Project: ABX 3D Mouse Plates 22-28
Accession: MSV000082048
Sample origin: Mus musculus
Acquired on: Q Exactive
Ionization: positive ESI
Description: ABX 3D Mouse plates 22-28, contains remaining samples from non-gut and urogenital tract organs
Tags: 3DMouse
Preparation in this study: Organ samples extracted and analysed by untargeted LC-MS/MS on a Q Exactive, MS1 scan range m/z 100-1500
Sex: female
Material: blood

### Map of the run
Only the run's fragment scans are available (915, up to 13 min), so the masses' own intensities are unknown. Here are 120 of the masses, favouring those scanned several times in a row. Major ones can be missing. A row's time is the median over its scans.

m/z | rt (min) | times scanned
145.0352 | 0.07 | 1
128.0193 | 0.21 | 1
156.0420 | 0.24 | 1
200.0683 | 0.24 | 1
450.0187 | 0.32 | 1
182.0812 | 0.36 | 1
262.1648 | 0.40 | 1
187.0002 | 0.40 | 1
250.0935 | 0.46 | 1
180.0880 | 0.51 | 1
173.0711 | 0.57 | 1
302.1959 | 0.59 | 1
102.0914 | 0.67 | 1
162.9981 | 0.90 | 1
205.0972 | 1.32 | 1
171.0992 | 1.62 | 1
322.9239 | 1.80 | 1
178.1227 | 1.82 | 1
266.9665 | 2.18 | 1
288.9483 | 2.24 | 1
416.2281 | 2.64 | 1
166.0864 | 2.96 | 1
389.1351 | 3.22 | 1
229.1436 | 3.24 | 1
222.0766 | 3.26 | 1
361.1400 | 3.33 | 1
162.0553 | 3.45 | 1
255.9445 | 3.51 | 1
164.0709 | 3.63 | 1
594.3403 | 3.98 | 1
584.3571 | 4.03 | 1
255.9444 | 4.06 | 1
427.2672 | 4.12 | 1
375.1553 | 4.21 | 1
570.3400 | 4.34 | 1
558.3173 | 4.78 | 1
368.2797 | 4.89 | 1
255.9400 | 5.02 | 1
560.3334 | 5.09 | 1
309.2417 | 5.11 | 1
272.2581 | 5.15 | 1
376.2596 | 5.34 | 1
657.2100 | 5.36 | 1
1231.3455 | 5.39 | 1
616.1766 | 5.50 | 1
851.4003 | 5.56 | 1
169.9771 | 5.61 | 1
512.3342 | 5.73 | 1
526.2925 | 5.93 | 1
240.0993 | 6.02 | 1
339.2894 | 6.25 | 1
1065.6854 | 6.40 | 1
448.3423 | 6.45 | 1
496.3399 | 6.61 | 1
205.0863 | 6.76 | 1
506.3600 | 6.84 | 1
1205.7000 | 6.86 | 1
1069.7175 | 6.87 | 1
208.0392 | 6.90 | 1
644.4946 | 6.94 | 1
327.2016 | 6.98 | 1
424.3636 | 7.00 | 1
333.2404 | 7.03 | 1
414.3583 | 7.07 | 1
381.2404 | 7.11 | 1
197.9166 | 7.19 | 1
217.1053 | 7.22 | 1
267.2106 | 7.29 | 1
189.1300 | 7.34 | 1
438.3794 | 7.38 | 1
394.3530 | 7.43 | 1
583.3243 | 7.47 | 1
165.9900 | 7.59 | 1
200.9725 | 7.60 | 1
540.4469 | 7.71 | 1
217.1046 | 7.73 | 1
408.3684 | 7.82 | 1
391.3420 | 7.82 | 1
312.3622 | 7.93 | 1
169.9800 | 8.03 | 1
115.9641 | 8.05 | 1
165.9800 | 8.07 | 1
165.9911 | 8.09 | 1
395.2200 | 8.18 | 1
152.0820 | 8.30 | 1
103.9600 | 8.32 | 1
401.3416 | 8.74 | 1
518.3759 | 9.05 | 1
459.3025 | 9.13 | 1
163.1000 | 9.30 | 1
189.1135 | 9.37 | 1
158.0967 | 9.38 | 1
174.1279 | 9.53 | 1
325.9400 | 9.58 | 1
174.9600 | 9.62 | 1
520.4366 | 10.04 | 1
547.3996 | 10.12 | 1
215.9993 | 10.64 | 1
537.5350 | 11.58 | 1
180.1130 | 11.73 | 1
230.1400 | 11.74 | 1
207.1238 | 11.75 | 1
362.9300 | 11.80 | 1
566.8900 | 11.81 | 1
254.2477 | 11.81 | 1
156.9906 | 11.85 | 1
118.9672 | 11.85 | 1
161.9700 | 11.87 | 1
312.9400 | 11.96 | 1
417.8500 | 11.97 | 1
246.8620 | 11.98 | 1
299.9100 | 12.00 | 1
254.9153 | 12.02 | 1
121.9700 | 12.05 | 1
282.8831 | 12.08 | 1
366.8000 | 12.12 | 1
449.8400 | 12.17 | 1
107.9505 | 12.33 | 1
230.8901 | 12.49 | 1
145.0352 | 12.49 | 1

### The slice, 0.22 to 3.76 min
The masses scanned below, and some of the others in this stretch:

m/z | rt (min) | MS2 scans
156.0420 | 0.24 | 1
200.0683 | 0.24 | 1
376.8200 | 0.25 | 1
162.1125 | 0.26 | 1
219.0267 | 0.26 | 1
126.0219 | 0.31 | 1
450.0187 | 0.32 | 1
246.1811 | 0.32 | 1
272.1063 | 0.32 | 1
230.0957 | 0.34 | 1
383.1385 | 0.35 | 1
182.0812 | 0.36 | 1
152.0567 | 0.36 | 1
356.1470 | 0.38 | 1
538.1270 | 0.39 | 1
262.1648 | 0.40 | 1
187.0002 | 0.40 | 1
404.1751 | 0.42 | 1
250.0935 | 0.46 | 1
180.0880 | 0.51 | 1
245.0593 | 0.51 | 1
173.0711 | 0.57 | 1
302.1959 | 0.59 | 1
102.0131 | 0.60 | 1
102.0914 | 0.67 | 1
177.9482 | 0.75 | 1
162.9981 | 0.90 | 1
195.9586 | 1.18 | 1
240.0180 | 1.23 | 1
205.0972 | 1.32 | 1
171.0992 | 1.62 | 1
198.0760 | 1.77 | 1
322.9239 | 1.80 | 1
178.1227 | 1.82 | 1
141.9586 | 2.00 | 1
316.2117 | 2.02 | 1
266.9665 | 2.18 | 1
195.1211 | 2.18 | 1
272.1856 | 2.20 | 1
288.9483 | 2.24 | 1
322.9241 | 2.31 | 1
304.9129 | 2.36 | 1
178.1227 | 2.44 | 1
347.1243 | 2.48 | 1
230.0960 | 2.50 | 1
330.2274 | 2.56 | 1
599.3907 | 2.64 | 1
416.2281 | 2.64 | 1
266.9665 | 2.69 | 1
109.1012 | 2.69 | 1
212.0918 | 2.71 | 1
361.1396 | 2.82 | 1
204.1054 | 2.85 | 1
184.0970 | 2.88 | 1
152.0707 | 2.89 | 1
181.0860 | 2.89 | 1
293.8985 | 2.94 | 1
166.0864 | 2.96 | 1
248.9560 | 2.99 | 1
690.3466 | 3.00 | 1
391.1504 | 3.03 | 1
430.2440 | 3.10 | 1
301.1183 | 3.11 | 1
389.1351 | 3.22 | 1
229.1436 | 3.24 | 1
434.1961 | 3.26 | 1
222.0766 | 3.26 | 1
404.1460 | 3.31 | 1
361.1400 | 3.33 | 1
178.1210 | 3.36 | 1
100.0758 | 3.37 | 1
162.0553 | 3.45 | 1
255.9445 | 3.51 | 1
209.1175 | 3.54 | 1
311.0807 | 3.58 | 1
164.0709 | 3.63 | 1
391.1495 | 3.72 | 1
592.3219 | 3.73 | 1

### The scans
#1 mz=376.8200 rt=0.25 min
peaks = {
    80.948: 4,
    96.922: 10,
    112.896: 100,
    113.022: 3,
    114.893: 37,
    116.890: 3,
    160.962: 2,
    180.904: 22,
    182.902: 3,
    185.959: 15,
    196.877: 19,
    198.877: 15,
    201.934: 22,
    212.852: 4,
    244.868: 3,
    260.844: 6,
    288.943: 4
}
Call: Reads as inorganic or metal-containing ion.

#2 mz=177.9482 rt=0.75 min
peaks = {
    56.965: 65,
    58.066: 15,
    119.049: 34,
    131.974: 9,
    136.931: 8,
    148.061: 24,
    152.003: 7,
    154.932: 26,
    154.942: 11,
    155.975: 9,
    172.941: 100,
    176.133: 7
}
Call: Reads as inorganic or metal-containing ion.

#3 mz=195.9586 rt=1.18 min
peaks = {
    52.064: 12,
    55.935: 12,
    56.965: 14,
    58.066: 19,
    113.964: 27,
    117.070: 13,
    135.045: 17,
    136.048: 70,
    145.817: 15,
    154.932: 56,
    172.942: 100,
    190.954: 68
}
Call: Reads as inorganic or metal-containing ion.

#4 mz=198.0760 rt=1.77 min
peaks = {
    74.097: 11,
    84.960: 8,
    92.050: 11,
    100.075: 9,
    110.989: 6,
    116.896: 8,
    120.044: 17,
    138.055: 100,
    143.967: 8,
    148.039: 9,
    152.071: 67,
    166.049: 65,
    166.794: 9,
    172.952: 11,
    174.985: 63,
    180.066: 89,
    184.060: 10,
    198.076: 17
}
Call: Ion C9H12NO4+, likely [M+H]+ of C9H11NO4; structure open.

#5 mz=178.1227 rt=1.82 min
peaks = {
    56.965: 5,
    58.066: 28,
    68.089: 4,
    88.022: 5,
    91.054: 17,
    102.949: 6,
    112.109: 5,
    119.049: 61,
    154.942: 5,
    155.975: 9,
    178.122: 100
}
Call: Ion formula C11H16NO+; adduct and structure open.
Candidates for C11H16NO [M]+, with the chance of each: (3-formylphenyl)methyl-trimethylazanium, C[N+](C)(C)Cc1cccc(C=O)c1: 0.28 | (2-formylphenyl)methyl-trimethylazanium, C[N+](C)(C)Cc1ccccc1C=O: 0.27 | trimethyl(phenacyl)azanium, C[N+](C)(C)CC(=O)c1ccccc1: 0.16 | (4-formylphenyl)methyl-trimethylazanium, C[N+](C)(C)Cc1ccc(C=O)cc1: 0.04 | none of these: 0.25

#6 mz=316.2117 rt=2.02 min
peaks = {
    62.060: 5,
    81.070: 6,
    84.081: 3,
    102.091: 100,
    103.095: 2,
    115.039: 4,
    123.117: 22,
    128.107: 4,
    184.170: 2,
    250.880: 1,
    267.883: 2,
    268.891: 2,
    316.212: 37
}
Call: Ion C16H30NO5+, likely [M+H]+ of C16H29NO5; structure open. Class: Fatty Acyls.
Candidates for C16H29NO5 [M+H]+, with the chance of each: COC(=O)CCC(=O)OCCN1C(C)(C)CC(O)CC1(C)C: 0.11 | CC1(C)CC(OC(=O)CCCC(=O)O)CC(C)(C)N1CCO (in silico): 0.03 | COC(=O)CCC(=O)OC1CC(C)(C)N(CCO)C(C)(C)C1 (in silico): 0.03 | none of these: 0.83

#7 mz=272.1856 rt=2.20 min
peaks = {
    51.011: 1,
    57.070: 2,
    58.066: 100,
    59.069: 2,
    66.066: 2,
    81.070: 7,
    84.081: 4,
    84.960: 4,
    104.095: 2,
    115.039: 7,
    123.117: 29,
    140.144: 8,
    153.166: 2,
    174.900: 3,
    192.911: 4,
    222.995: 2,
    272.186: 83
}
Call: Ion C14H26NO4+, likely [M+H]+ of C14H25NO4; structure open. Class: Fatty Acyls.
Candidates for C14H25NO4 [M+H]+, with the chance of each: COC(=O)CCC(=O)OC1CC(C)(C)NC(C)(C)C1: 0.25 | CC1(C)CC(OC(=O)CCCC(=O)O)CC(C)(C)N1: 0.23 | CC(CC(=O)OC1CC(C)(C)NC(C)(C)C1)C(=O)O: 0.04 | none of these: 0.48

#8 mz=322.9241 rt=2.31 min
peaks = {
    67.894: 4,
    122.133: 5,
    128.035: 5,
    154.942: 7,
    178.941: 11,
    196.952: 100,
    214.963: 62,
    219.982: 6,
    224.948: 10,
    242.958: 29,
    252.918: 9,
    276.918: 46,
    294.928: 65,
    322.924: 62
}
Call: Reads as inorganic or metal-containing ion.

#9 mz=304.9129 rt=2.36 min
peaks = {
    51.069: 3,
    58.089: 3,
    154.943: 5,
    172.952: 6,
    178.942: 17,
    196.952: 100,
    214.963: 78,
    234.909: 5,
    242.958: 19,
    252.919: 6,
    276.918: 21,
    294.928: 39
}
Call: Reads as inorganic or metal-containing ion.

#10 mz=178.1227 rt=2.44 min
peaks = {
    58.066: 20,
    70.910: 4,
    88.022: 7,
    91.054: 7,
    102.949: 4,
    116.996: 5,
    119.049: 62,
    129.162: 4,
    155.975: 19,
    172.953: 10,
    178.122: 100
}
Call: Ion formula C11H16NO+; adduct and structure open.
Candidates for C11H16NO [M]+, with the chance of each: trimethyl(phenacyl)azanium, C[N+](C)(C)CC(=O)c1ccccc1: 0.23 | (3-formylphenyl)methyl-trimethylazanium, C[N+](C)(C)Cc1cccc(C=O)c1: 0.18 | (2-formylphenyl)methyl-trimethylazanium, C[N+](C)(C)Cc1ccccc1C=O: 0.17 | (4-formylphenyl)methyl-trimethylazanium, C[N+](C)(C)Cc1ccc(C=O)cc1: 0.04 | none of these: 0.38

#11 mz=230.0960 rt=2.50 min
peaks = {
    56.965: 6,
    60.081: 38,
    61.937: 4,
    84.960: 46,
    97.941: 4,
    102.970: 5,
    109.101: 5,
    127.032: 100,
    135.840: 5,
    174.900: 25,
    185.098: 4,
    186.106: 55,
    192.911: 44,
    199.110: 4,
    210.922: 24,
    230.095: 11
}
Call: Assigned ions: 186.106 C8H16N3S+, 127.032 C5H7N2S+, 109.101 C8H13+, 60.081 C3H10N+. Ion formula C9H16N3O2S+; adduct and structure open. Class: Carboxylic acids and derivatives.

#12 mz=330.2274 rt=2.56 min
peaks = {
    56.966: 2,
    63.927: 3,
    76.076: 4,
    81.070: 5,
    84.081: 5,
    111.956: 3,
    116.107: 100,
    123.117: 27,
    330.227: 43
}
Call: Ion C17H32NO5+, likely [M+H]+ of C17H31NO5; structure open.
Candidates for C17H31NO5 [M+H]+, with the chance of each: COCCN1C(C)(C)CC(OC(=O)CCCC(=O)O)CC1(C)C (in silico): 0.09 | COCCN1C(C)(C)CC(OC(=O)CCC(=O)OC)CC1(C)C (in silico): 0.06 | none of these: 0.85

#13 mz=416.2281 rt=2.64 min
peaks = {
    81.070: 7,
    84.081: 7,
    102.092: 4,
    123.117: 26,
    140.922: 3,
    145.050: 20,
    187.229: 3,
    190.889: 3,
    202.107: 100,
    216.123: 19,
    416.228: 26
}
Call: Peaks explained: 216.123 C10H18NO4+, 202.107 C9H16NO4+, 145.050 C6H9O4+, 123.117 C9H15+, 84.081 C5H10N+, 81.070 C6H9+. Ion C20H34NO8+, likely [M+H]+ of C20H33NO8; structure open.
Candidates for C20H33NO8 [M+H]+, with the chance of each: COC(=O)CCC(=O)OC1CC(C)(C)N(CCOC(=O)CCC(=O)O)C(C)(C)C1 (in silico): 0.21 | none of these: 0.79

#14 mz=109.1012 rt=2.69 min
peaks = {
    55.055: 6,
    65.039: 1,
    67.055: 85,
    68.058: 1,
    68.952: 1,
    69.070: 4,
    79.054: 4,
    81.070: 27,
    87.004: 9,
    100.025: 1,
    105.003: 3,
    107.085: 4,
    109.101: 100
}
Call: Assigned product ions: 81.070 C6H9+, 67.055 C5H7+. Ion formula C8H13+; adduct and structure open.

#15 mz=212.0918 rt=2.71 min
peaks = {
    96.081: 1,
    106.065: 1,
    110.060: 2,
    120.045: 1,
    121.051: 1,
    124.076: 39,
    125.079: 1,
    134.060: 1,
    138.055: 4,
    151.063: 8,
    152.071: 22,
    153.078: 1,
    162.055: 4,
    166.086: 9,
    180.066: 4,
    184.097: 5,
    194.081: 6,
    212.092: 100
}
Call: Assigned product ions: 152.071 C8H10NO2+, 124.076 C7H10NO+. Ion C10H14NO4+, likely [M+H]+ of C10H13NO4; structure open.

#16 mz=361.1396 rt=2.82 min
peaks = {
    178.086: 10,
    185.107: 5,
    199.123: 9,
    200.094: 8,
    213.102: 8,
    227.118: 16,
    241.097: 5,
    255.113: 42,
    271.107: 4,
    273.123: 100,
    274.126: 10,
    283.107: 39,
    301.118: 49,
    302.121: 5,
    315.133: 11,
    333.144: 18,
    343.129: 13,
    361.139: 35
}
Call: Ion C18H21N2O6+, likely [M+H]+ of C18H20N2O6; structure open.
Candidates for C18H20N2O6 [M+H]+, with the chance of each: CC1=C(CCC(=O)O)C(=Cc2[nH]c(C=O)c(C)c2CCC(=O)O)NC1=O (in silico): 0.09 | Cc1c(-c2[nH]c(C=O)c(CCC(=O)O)c2C)[nH]c(C=O)c1CCC(=O)O (in silico): 0.03 | Cc1c(C=O)[nH]c(-c2[nH]c(C=O)c(C)c2CCC(=O)O)c1CCC(=O)O (in silico): 0.03 | none of these: 0.85

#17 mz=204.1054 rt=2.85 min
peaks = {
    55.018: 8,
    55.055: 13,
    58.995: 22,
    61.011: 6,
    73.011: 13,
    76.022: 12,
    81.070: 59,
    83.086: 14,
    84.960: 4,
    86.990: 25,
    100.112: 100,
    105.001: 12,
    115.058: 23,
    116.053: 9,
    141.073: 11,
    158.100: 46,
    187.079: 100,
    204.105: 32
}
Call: Ion formula C9H18NO2S+; adduct and structure open. Class: Carboxylic acids and derivatives.

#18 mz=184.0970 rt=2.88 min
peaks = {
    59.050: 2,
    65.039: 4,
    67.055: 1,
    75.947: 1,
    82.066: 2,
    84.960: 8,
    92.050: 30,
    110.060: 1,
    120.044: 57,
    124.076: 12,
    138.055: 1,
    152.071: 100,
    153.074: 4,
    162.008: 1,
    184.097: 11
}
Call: Ion C9H14NO3+, likely [M+H]+ of C9H13NO3; structure open.

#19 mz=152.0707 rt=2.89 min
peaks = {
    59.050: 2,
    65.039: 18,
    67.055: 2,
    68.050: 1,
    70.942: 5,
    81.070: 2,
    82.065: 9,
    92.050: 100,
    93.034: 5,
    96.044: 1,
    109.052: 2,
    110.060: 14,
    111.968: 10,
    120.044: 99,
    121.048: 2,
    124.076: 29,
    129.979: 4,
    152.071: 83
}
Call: Ion formula C8H10NO2+; adduct and structure open.

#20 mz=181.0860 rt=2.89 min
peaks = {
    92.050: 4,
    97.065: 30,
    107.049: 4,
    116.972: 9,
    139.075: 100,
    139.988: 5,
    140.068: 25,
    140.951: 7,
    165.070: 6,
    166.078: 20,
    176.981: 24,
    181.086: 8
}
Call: Ion formula C10H13O3+; adduct and structure open.
Candidates for C10H12O3 [M+H]+, with the chance of each: COc1ccc(C(C)=O)cc1OC: 0.08 | 1-(5-acetyl-2,4-dimethylfuran-3-yl)ethanone, CC(=O)c1oc(C)c(C(C)=O)c1C: 0.03 | none of these: 0.89

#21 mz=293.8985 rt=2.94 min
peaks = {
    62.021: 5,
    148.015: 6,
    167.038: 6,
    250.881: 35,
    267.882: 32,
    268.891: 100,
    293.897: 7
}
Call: Reads as inorganic or metal-containing ion.

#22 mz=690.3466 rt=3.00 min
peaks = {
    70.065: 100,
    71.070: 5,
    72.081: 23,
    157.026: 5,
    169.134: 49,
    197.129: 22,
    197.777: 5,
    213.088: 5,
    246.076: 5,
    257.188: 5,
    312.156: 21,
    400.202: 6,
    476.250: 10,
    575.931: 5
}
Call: Fragment formulas: 169.134 C9H17N2O+, 70.065 C4H8N+. Ion C32H48N7O10+, likely [M+H]+ of C32H47N7O10; structure open.
Candidates for C32H47N7O10 [M+H]+, with the chance of each: CC(C)C(N)C(=O)NC(CC(=O)O)C(=O)N1CCCC1C(=O)NC(C(=O)NC(CC(N)=O)C(=O)NC(Cc1ccccc1)C(=O)O)C(C)C (in silico): 0.21 | none of these: 0.79

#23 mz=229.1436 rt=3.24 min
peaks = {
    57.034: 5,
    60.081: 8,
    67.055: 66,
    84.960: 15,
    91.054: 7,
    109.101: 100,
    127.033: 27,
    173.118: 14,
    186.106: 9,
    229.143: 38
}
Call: Peaks explained: 173.118 C9H17O3+, 109.101 C8H13+, 91.054 C7H7+, 67.055 C5H7+, 57.034 C3H5O+. Ion C12H21O4+, likely [M+H]+ of C12H20O4; structure open.

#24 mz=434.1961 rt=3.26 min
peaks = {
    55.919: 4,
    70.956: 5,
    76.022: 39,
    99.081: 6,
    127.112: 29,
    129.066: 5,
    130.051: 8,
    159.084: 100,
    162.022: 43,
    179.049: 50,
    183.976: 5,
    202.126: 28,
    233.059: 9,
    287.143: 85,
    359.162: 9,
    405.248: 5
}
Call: Ion C18H32N3O7S+, likely [M+H]+ of C18H31N3O7S; structure open. Class: Carboxylic acids and derivatives.
Candidates for C18H31N3O7S [M+H]+, with the chance of each: CCCCCC(=O)CCSCC(NC(=O)CCC(N)C(=O)O)C(=O)NCC(=O)O (in silico): 0.21 | none of these: 0.79

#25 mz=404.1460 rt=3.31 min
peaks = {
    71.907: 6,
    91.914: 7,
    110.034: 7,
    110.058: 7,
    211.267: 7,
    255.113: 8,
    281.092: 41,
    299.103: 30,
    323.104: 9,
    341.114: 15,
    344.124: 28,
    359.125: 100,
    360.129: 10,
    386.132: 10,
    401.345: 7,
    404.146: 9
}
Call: Mass differences fit CH3NO to 359.125, C2H4O2 to 344.124. Formula candidates: C14H27N3NaO7S+ 0.60; C19H22N3O7+ 0.16. If right, neutral C14H27N3O7S, [M+Na]+.

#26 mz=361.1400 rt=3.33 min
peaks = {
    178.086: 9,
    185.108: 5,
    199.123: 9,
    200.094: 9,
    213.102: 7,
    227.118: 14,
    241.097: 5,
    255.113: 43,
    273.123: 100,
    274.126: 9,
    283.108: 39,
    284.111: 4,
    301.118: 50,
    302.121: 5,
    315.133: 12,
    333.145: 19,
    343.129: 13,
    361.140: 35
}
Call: Assigned product ions: 333.145 C17H21N2O5+, 301.118 C16H17N2O4+, 283.108 C16H15N2O3+, 273.123 C15H17N2O3+, 255.113 C15H15N2O2+, 227.118 C14H15N2O+. Ion C18H21N2O6+, likely [M+H]+ of C18H20N2O6; structure open.
Candidates for C18H20N2O6 [M+H]+, with the chance of each: CC1=C(CCC(=O)O)C(=Cc2[nH]c(C=O)c(C)c2CCC(=O)O)NC1=O (in silico): 0.09 | Cc1c(-c2[nH]c(C=O)c(CCC(=O)O)c2C)[nH]c(C=O)c1CCC(=O)O (in silico): 0.03 | Cc1c(C=O)[nH]c(-c2[nH]c(C=O)c(C)c2CCC(=O)O)c1CCC(=O)O (in silico): 0.03 | none of these: 0.85

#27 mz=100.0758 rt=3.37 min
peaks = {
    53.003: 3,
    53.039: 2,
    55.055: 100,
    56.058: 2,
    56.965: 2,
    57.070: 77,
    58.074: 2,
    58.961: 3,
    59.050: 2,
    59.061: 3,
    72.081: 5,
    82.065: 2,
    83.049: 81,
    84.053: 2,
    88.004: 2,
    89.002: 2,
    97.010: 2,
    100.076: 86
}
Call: Ion formula C5H10NO+; adduct and structure open.

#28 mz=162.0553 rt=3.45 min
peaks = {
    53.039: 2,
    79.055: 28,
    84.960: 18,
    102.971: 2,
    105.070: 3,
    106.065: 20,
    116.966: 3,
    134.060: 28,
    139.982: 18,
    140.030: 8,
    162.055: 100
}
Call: Ion formula C9H8NO2+; adduct and structure open.

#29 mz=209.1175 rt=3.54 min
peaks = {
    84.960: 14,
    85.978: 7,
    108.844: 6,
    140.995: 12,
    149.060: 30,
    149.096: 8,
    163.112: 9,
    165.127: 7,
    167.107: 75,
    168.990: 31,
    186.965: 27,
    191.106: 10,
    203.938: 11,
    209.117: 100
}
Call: Fragments: 167.107 C10H15O2+, 149.060 C9H9O2+. Ion formula C12H17O3+; adduct and structure open.

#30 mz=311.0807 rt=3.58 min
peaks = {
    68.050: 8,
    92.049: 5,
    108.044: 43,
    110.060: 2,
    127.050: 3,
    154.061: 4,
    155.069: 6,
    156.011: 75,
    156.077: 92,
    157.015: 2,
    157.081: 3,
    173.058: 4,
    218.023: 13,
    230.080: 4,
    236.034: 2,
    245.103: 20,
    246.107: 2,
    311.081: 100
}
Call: Neutral formula C12H14N4O4S ([M+H]+); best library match Sulfadimethoxine, SMILES COc1cc(NS(=O)(=O)c2ccc(N)cc2)nc(OC)n1. Alternative with the same formula: Sulfadoxine (COc1ncnc(NS(=O)(=O)c2ccc(N)cc2)c1OC).

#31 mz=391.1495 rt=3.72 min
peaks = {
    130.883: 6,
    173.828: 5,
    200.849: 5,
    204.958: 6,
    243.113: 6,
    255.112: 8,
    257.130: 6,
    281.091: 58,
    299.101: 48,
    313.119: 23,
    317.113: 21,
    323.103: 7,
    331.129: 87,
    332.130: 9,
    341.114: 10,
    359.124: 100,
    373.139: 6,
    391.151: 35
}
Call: Mass differences fit CH4O to 359.124, C2H4O2 to 331.129. Ion C19H23N2O7+, likely [M+H]+ of C19H22N2O7; structure open.

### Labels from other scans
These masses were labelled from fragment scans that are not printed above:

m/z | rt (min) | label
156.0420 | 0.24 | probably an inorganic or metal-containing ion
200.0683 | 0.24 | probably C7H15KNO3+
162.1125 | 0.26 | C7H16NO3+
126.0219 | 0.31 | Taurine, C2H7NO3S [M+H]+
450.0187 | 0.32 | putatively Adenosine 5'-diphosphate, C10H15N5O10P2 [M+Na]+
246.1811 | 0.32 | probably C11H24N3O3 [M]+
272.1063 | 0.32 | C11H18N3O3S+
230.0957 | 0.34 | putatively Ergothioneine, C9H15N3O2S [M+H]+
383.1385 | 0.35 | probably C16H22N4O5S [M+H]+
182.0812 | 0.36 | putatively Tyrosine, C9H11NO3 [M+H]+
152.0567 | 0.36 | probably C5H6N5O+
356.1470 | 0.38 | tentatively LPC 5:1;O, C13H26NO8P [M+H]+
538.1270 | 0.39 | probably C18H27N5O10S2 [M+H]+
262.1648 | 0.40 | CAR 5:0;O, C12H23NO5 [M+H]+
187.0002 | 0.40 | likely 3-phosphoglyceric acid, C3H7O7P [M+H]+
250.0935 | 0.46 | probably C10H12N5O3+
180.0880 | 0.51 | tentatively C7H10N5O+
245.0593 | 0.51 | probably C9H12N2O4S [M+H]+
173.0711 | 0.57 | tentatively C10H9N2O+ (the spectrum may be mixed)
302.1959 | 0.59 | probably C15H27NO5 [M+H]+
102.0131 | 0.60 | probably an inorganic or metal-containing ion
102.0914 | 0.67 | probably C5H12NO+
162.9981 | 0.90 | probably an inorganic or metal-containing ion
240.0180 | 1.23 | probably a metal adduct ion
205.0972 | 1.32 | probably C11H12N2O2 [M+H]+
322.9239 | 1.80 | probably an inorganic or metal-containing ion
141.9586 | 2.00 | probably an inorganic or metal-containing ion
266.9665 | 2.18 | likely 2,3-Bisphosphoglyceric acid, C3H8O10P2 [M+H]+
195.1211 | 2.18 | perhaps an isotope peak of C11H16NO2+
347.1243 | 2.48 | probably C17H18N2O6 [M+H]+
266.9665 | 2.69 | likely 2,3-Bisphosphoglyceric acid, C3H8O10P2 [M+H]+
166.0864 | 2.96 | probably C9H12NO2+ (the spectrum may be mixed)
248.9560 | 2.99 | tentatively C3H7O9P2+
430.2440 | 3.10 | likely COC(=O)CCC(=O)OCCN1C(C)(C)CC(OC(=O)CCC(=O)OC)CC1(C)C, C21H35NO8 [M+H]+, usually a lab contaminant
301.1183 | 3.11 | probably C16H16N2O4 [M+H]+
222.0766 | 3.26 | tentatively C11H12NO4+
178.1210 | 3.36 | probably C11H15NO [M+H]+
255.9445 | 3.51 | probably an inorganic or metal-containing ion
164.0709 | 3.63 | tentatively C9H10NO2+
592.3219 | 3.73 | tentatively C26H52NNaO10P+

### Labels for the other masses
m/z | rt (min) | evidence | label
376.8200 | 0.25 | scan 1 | probably an inorganic or metal-containing ion
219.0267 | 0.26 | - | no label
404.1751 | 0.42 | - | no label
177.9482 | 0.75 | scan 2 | probably an inorganic or metal-containing ion
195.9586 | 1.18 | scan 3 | probably an inorganic or metal-containing ion
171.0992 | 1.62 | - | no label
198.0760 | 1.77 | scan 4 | probably C9H11NO4 [M+H]+
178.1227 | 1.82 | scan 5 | C11H16NO+
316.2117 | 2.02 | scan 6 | probably C16H29NO5 [M+H]+
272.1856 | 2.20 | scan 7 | probably C14H25NO4 [M+H]+
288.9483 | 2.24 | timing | probably [M+Na]+ of the molecule that gives 266.9665 (likely 2,3-Bisphosphoglyceric acid)
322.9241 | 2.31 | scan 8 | probably an inorganic or metal-containing ion
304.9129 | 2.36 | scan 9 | probably an inorganic or metal-containing ion
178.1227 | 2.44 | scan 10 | C11H16NO+
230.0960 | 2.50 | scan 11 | C9H16N3O2S+
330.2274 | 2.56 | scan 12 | probably C17H31NO5 [M+H]+
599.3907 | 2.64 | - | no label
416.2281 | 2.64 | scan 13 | probably C20H33NO8 [M+H]+
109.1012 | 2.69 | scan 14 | C8H13+
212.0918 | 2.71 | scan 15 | probably C10H13NO4 [M+H]+
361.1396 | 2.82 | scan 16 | probably C18H20N2O6 [M+H]+
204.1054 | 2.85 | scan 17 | C9H18NO2S+
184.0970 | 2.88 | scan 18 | probably C9H13NO3 [M+H]+
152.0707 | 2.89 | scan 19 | C8H10NO2+
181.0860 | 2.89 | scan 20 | C10H13O3+
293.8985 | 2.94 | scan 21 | probably an inorganic or metal-containing ion
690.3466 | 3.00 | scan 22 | probably C32H47N7O10 [M+H]+
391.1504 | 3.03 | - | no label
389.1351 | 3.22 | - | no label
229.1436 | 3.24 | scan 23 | probably C12H20O4 [M+H]+
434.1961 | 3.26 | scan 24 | probably C18H31N3O7S [M+H]+
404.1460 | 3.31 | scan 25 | no label
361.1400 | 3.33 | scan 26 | probably C18H20N2O6 [M+H]+
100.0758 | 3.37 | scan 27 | C5H10NO+
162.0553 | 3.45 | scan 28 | C9H8NO2+
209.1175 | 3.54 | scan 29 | C12H17O3+
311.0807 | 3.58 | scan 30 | putatively Sulfadimethoxine or an isomer, C12H14N4O4S [M+H]+, often an added standard
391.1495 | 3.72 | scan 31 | probably C19H22N2O7 [M+H]+

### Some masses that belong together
- At 2.18 min, 2 masses probably come from one molecule, likely 2,3-Bisphosphoglyceric acid (C3H8O10P2): 266.9665 [M+H]+ and 288.9483 [M+Na]+.